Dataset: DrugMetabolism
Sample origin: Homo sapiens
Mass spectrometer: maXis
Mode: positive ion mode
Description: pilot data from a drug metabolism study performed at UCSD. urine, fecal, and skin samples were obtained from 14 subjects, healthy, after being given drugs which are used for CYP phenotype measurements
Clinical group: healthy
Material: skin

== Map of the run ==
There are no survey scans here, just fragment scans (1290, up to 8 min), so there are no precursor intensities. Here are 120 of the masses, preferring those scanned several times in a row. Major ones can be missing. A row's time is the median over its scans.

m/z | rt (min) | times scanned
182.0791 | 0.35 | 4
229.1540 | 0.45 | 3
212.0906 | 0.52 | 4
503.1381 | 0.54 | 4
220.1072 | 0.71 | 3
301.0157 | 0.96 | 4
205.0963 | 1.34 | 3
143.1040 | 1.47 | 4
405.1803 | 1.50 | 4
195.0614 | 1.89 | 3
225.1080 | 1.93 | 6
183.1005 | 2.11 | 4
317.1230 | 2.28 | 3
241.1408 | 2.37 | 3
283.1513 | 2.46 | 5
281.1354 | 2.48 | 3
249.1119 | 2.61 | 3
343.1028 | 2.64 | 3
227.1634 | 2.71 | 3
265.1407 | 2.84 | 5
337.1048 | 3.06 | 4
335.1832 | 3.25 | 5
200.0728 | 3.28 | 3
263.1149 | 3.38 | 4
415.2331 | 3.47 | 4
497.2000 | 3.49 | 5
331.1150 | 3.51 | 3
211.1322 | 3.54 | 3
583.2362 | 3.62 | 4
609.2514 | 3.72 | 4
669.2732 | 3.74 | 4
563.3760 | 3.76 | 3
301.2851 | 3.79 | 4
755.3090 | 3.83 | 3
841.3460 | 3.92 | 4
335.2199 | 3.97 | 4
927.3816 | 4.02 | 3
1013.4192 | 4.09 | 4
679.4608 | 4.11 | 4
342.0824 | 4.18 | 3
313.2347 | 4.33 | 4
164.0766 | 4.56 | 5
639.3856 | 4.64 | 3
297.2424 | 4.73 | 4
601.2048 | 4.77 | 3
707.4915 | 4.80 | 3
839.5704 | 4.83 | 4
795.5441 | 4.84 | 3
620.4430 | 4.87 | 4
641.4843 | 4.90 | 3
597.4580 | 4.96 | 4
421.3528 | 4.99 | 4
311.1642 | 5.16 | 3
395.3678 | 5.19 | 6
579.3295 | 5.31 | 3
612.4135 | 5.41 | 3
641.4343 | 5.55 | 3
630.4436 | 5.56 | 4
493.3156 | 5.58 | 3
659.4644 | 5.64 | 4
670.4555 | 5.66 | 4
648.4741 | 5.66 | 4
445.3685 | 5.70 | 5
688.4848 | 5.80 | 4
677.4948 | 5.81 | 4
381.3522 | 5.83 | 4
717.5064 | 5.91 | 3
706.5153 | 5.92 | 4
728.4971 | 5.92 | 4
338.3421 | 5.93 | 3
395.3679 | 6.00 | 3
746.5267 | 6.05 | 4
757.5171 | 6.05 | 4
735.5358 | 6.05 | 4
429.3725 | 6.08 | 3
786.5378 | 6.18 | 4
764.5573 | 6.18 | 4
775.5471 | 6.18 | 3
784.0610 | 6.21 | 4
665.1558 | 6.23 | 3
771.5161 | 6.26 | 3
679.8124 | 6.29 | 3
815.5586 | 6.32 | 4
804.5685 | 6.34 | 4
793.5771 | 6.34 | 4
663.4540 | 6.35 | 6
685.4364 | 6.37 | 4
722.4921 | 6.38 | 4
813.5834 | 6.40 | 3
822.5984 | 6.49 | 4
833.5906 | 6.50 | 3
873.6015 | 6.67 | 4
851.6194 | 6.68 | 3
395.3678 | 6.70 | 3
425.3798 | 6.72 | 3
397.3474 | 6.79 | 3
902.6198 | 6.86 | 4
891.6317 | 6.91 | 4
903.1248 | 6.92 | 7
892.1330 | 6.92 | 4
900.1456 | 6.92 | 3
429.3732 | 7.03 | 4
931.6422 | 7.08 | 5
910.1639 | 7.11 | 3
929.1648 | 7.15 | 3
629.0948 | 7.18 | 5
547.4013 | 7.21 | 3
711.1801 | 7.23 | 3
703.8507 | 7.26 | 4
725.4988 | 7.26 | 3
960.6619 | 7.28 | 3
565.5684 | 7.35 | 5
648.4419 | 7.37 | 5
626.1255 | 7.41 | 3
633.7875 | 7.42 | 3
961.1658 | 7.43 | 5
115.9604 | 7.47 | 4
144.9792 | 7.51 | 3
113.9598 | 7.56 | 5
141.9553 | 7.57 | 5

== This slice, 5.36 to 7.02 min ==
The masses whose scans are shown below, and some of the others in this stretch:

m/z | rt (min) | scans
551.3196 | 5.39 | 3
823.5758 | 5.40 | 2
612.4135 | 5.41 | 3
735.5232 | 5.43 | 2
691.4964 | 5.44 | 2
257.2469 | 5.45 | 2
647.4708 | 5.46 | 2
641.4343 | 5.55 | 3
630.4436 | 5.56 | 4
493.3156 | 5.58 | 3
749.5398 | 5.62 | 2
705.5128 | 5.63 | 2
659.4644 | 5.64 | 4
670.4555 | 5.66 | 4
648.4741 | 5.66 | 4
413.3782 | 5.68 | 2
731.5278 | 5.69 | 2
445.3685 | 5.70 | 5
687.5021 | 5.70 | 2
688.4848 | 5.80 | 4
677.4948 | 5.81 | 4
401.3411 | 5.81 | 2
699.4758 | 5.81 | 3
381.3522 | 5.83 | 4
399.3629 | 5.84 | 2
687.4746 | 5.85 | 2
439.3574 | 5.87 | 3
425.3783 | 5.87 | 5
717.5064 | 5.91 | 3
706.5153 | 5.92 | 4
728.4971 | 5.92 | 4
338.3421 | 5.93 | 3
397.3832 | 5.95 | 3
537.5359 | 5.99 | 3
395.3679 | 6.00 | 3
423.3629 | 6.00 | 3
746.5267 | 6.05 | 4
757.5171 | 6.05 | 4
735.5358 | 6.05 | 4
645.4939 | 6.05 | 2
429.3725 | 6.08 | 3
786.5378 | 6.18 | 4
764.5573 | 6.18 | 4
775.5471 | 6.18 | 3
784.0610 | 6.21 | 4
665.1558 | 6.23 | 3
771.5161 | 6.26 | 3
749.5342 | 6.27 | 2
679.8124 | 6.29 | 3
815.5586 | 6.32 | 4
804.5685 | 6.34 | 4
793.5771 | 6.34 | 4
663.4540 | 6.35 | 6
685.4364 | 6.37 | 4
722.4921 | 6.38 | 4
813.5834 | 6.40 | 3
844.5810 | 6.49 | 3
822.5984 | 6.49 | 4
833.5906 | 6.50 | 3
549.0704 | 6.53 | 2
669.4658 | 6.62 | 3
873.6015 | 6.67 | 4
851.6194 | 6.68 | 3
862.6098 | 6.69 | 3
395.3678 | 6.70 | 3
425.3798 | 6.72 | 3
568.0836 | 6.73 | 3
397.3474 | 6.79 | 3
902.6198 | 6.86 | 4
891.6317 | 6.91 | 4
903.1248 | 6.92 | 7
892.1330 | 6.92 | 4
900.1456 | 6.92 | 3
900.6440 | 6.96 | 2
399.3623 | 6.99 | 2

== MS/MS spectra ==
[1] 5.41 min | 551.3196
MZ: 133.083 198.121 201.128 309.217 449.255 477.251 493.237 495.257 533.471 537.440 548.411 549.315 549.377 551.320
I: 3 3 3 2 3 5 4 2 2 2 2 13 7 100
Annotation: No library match. Formula: undetermined. Precursor loses C4H8 to 495.257.

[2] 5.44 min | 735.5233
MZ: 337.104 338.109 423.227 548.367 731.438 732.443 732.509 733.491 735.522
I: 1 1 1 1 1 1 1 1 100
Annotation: Tentative composition C37H76NaO12+. Another ion of the same compound would help confirm this.

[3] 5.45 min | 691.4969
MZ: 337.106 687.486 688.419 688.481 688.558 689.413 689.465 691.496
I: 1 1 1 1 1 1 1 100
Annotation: Tentative composition C35H72NaO11+. Another ion of the same compound would help confirm this.

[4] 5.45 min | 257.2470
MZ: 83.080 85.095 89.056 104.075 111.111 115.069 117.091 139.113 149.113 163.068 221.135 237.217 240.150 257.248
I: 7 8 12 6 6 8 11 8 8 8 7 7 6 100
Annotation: Tentative composition C16H33O2+.

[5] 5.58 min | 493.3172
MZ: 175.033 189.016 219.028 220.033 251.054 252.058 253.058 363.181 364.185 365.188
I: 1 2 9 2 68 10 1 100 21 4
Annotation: Tentatively Sinapic acid, CCCCC(CC)COC(=O)C(=Cc1cc(OC)c(O)c(OC)c1)C(=O)OCC(CC)CCCC (C28H44O7, [M+H]+).
Candidates for C28H44O7 [M+H]+, with the chance of each: Sinapic acid, CCCCC(CC)COC(=O)C(=Cc1cc(OC)c(O)c(OC)c1)C(=O)OCC(CC)CCCC 0.54; CCCCCCCCOC(=O)C(=Cc1cc(OC)c(O)c(OC)c1)C(=O)OCCCCCCCC 0.25; none of these 0.21
Annotated peaks: 219.028: C11H7O5+; 251.054: C12H11O6+; 363.181: C20H27O6+

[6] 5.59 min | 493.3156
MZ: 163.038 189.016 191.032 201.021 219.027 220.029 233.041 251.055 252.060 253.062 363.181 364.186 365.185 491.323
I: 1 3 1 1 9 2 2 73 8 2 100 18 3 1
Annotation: Tentatively Sinapic acid, CCCCC(CC)COC(=O)C(=Cc1cc(OC)c(O)c(OC)c1)C(=O)OCC(CC)CCCC (C28H44O7, [M+H]+).
Candidates for C28H44O7 [M+H]+, with the chance of each: Sinapic acid, CCCCC(CC)COC(=O)C(=Cc1cc(OC)c(O)c(OC)c1)C(=O)OCC(CC)CCCC 0.54; CCCCCCCCOC(=O)C(=Cc1cc(OC)c(O)c(OC)c1)C(=O)OCCCCCCCC 0.25; none of these 0.21
Annotated peaks: 219.027: C11H7O5+; 251.055: C12H11O6+; 363.181: C20H27O6+

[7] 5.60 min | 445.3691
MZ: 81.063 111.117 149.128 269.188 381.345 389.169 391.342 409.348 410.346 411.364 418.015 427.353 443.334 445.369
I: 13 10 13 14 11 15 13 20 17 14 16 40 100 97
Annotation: Tentative composition C29H49O3+. This scan alone may not settle the call.

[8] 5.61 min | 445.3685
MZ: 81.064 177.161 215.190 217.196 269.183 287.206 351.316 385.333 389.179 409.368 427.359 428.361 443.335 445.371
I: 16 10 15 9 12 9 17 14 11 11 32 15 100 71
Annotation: The ion is C29H49O3+. This scan alone may not settle the call.

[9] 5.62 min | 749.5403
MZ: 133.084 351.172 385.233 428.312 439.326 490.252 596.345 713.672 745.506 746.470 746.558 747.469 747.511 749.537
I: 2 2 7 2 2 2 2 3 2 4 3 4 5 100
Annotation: Tentative composition C38H78NaO12+. Another ion of the same compound would help confirm this.

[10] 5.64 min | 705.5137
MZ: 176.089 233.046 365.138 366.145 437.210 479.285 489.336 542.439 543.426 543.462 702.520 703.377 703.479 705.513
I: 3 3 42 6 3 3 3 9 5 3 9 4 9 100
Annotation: Tentative composition C36H74NaO11+. Another ion of the same compound would help confirm this.

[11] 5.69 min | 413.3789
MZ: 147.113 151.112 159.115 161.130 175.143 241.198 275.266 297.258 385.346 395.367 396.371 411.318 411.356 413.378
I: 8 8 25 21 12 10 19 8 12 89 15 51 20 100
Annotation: Tentative composition C29H49O+.

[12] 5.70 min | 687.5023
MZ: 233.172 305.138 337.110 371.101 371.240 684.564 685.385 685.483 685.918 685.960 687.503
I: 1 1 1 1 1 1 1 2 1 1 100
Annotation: Tentative composition C36H72NaO10+. Another ion of the same compound would help confirm this.

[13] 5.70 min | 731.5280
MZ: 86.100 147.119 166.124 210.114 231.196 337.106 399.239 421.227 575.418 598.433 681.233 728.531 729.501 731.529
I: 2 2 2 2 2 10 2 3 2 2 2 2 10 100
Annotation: Tentative composition C38H76NaO11+. Another ion of the same compound would help confirm this.

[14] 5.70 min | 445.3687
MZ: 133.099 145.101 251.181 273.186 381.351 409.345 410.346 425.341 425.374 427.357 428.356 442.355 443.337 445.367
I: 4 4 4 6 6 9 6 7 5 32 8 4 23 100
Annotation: Tentative composition C29H49O3+.

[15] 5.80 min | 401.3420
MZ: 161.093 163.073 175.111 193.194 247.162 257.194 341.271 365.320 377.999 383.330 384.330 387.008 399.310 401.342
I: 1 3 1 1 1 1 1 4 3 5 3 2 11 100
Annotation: Tentative composition C27H45O2+.

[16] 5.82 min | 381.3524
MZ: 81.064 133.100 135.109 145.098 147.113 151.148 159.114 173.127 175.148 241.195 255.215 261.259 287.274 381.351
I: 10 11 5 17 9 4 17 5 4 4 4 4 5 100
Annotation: Tentative composition C28H45+.

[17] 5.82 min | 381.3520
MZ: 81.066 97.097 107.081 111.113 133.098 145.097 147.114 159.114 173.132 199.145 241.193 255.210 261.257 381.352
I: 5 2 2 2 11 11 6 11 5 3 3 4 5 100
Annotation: The ion is C28H45+. This scan alone may not settle the call.

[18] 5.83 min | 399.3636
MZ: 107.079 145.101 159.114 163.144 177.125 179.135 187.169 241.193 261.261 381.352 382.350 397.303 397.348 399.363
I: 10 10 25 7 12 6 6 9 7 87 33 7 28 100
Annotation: Tentative composition C28H47O+. Class: Steroids and steroid derivatives.
Candidates for C28H46O [M+H]+, with the chance of each: fecosterol, C=C(CCC(C)C1CCC2C3=C(CCC21C)C1(C)CCC(O)CC1CC3)C(C)C 0.25; ergosta-5,7-dien-3betabeta-ol, CC(C)C(C)CCC(C)C1CCC2C3=CC=C4CC(O)CCC4(C)C3CCC21C 0.07; 19-methyl-9,10-seco-5,7,10(19)-cholestatrien-3-ol, CC=C1CCC(O)CC1=CC=C1CCCC2(C)C1CCC2C(C)CCCC(C)C 0.05; none of these 0.63
Annotated peaks: 145.101: C11H13+; 177.125: C12H17O+; 241.193: C18H25+; 381.352: C28H45+ loss of H2O; 399.363: C28H47O+ (precursor)

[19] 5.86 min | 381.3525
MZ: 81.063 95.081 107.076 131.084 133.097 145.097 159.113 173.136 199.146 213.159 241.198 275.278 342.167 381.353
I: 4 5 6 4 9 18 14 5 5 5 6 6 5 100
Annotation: Tentative composition C28H45+. This scan alone may not settle the call.

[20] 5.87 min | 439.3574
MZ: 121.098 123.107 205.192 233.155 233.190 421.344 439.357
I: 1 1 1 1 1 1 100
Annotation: Tentative composition C30H47O2+.
Candidates for C30H48O3 [M+H-H2O]+, with the chance of each: Argentatine B, CC1CCC(C(C)(C)O)OC2CC3(C)C4CCC5C(C)(C)C(=O)CCC56CC46CCC3(C)C12 0.20; none of these 0.80
Annotated peaks: 205.192: C15H25+; 233.155: C15H21O2+; 233.190: C16H25O+; 421.344: C30H45O+ loss of H2O; 439.357: C30H47O2+ (precursor)

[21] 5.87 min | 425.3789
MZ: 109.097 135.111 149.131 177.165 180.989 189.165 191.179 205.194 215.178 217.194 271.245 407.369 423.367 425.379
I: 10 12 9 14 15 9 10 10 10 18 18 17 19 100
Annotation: Tentative composition C30H49O+.

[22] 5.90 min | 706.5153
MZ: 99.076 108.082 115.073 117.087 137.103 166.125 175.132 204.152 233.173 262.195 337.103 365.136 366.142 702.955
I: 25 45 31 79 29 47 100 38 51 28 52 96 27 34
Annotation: Tentative composition C41H73NO6P+. Another ion of the same compound would help confirm this.

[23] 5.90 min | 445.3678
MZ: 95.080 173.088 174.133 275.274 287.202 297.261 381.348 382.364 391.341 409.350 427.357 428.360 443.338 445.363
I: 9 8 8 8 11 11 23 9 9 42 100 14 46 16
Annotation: Tentative composition C29H49O3+.
Annotated peaks: 275.274: C20H35+; 287.202: C19H27O2+; 381.348: C28H45+ loss of CH2O2 + H2O; 427.357: C29H47O2+ loss of H2O; 445.363: C29H49O3+ (precursor)

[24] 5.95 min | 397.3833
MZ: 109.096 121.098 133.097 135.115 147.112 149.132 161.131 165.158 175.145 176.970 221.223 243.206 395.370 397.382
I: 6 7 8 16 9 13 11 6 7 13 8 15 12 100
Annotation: Tentative composition C29H49+.

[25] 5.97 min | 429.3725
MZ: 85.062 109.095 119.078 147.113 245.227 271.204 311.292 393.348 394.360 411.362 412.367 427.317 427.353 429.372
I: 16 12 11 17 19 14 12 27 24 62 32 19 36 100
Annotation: The ion is C29H49O2+.

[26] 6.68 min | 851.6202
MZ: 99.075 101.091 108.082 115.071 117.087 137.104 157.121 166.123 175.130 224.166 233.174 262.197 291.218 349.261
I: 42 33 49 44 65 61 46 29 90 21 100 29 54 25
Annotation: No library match. Formula: undetermined. Fragments with one fitting formula: 166.123 C10H16NO+, 108.082 C7H10N+.

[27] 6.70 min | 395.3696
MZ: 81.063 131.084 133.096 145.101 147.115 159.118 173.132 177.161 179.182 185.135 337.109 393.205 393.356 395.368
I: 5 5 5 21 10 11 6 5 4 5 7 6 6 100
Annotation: Tentative composition C29H47+. This scan alone may not settle the call.

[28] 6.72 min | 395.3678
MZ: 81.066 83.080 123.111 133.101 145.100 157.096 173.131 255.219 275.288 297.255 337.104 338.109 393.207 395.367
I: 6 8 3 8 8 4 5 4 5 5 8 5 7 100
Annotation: Tentative composition C29H47+. This scan alone may not settle the call.

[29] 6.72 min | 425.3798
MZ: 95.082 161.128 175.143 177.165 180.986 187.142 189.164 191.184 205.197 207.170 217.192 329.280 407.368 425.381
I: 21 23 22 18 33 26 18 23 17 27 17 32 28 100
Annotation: The ion is C30H49O+. Some main peaks are unassigned, so the spectrum may be mixed.

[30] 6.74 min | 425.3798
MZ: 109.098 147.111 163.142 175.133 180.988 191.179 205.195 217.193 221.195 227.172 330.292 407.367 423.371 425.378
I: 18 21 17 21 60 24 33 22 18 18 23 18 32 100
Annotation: Tentative composition C30H49O+. Some main peaks are unassigned, so the spectrum may be mixed.

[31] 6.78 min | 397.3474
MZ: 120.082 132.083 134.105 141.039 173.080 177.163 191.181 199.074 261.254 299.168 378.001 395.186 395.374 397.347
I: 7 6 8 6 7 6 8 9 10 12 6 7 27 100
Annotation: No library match. Formula: undetermined.

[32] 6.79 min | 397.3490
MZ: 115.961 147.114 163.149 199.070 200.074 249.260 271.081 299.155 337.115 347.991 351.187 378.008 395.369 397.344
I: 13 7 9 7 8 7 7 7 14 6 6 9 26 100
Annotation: Tentative composition C28H45O+. This scan alone may not settle the call.

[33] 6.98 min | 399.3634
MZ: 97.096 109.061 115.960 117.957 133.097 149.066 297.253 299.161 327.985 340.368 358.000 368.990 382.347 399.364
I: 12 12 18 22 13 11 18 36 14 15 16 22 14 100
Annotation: Tentative composition C28H47O+. This scan alone may not settle the call. Some main peaks are unassigned, so the spectrum may be mixed.

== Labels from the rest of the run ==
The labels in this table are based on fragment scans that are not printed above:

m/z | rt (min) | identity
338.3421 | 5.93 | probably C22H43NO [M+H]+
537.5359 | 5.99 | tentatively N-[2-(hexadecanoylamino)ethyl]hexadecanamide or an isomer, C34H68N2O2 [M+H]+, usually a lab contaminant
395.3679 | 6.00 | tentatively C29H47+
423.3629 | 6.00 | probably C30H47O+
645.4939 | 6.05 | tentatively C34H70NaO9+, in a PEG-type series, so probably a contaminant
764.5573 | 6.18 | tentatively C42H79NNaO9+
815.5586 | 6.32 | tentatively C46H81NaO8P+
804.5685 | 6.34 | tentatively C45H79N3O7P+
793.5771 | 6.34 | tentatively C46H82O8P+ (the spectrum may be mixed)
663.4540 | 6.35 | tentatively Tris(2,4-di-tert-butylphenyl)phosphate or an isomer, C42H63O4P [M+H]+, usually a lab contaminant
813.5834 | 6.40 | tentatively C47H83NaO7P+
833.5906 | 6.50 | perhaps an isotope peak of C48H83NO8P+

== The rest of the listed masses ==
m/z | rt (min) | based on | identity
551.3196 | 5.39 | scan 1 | not assigned
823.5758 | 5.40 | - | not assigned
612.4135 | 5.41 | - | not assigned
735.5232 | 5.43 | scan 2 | tentatively C37H76NaO12+
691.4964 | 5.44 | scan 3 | tentatively C35H72NaO11+
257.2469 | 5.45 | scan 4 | tentatively C16H33O2+
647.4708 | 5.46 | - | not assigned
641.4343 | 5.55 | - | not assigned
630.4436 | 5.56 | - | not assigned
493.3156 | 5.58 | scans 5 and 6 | tentatively Sinapic acid, C28H44O7 [M+H]+, usually a lab contaminant
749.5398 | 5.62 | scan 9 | tentatively C38H78NaO12+
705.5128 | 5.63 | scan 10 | tentatively C36H74NaO11+
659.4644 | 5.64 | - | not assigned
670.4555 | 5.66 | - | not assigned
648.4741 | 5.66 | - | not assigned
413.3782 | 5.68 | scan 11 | tentatively C29H49O+
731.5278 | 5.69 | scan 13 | tentatively C38H76NaO11+
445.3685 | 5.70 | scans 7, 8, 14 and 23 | tentatively C29H49O3+
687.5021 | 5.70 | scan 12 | tentatively C36H72NaO10+
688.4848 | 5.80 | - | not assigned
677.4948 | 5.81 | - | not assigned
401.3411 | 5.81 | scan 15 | tentatively C27H45O2+
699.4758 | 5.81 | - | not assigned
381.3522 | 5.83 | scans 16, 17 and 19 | tentatively C28H45+
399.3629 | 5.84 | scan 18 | tentatively C28H47O+
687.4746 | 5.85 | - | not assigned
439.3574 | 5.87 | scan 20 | tentatively C30H47O2+
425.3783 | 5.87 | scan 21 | tentatively C30H49O+
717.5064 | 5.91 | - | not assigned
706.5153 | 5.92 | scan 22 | tentatively C41H73NO6P+
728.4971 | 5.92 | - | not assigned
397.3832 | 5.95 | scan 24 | tentatively C29H49+
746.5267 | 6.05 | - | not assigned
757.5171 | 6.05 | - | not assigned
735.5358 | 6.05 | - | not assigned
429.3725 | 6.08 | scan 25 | probably C29H49O2+
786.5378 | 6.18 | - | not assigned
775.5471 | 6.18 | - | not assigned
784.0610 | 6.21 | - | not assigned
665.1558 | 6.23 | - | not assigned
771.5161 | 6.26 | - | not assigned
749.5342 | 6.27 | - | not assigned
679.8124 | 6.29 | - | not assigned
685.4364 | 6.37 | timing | probably [M+Na]+ of the molecule that gives 663.4540 (tentatively Tris(2,4-di-tert-butylphenyl)phosphate or an isomer), usually a lab contaminant
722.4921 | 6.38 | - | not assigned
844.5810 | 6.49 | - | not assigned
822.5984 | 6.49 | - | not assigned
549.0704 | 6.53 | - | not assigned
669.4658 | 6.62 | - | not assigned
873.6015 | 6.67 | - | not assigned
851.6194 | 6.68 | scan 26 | not assigned
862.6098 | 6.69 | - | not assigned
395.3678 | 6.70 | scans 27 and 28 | tentatively C29H47+
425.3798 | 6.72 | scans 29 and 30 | probably C30H49O+ (the spectrum may be mixed)
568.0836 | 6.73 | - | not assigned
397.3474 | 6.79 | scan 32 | tentatively C28H45O+
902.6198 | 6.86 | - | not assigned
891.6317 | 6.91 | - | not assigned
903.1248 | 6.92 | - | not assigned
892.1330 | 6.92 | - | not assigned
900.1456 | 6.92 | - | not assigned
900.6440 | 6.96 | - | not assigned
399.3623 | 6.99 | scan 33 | tentatively C28H47O+ (the spectrum may be mixed)

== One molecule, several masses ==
- At 6.35 min, 2 masses probably come from one molecule, tentatively Tris(2,4-di-tert-butylphenyl)phosphate or an isomer (C42H63O4P), usually a lab contaminant: 663.4540 [M+H]+ and 685.4364 [M+Na]+.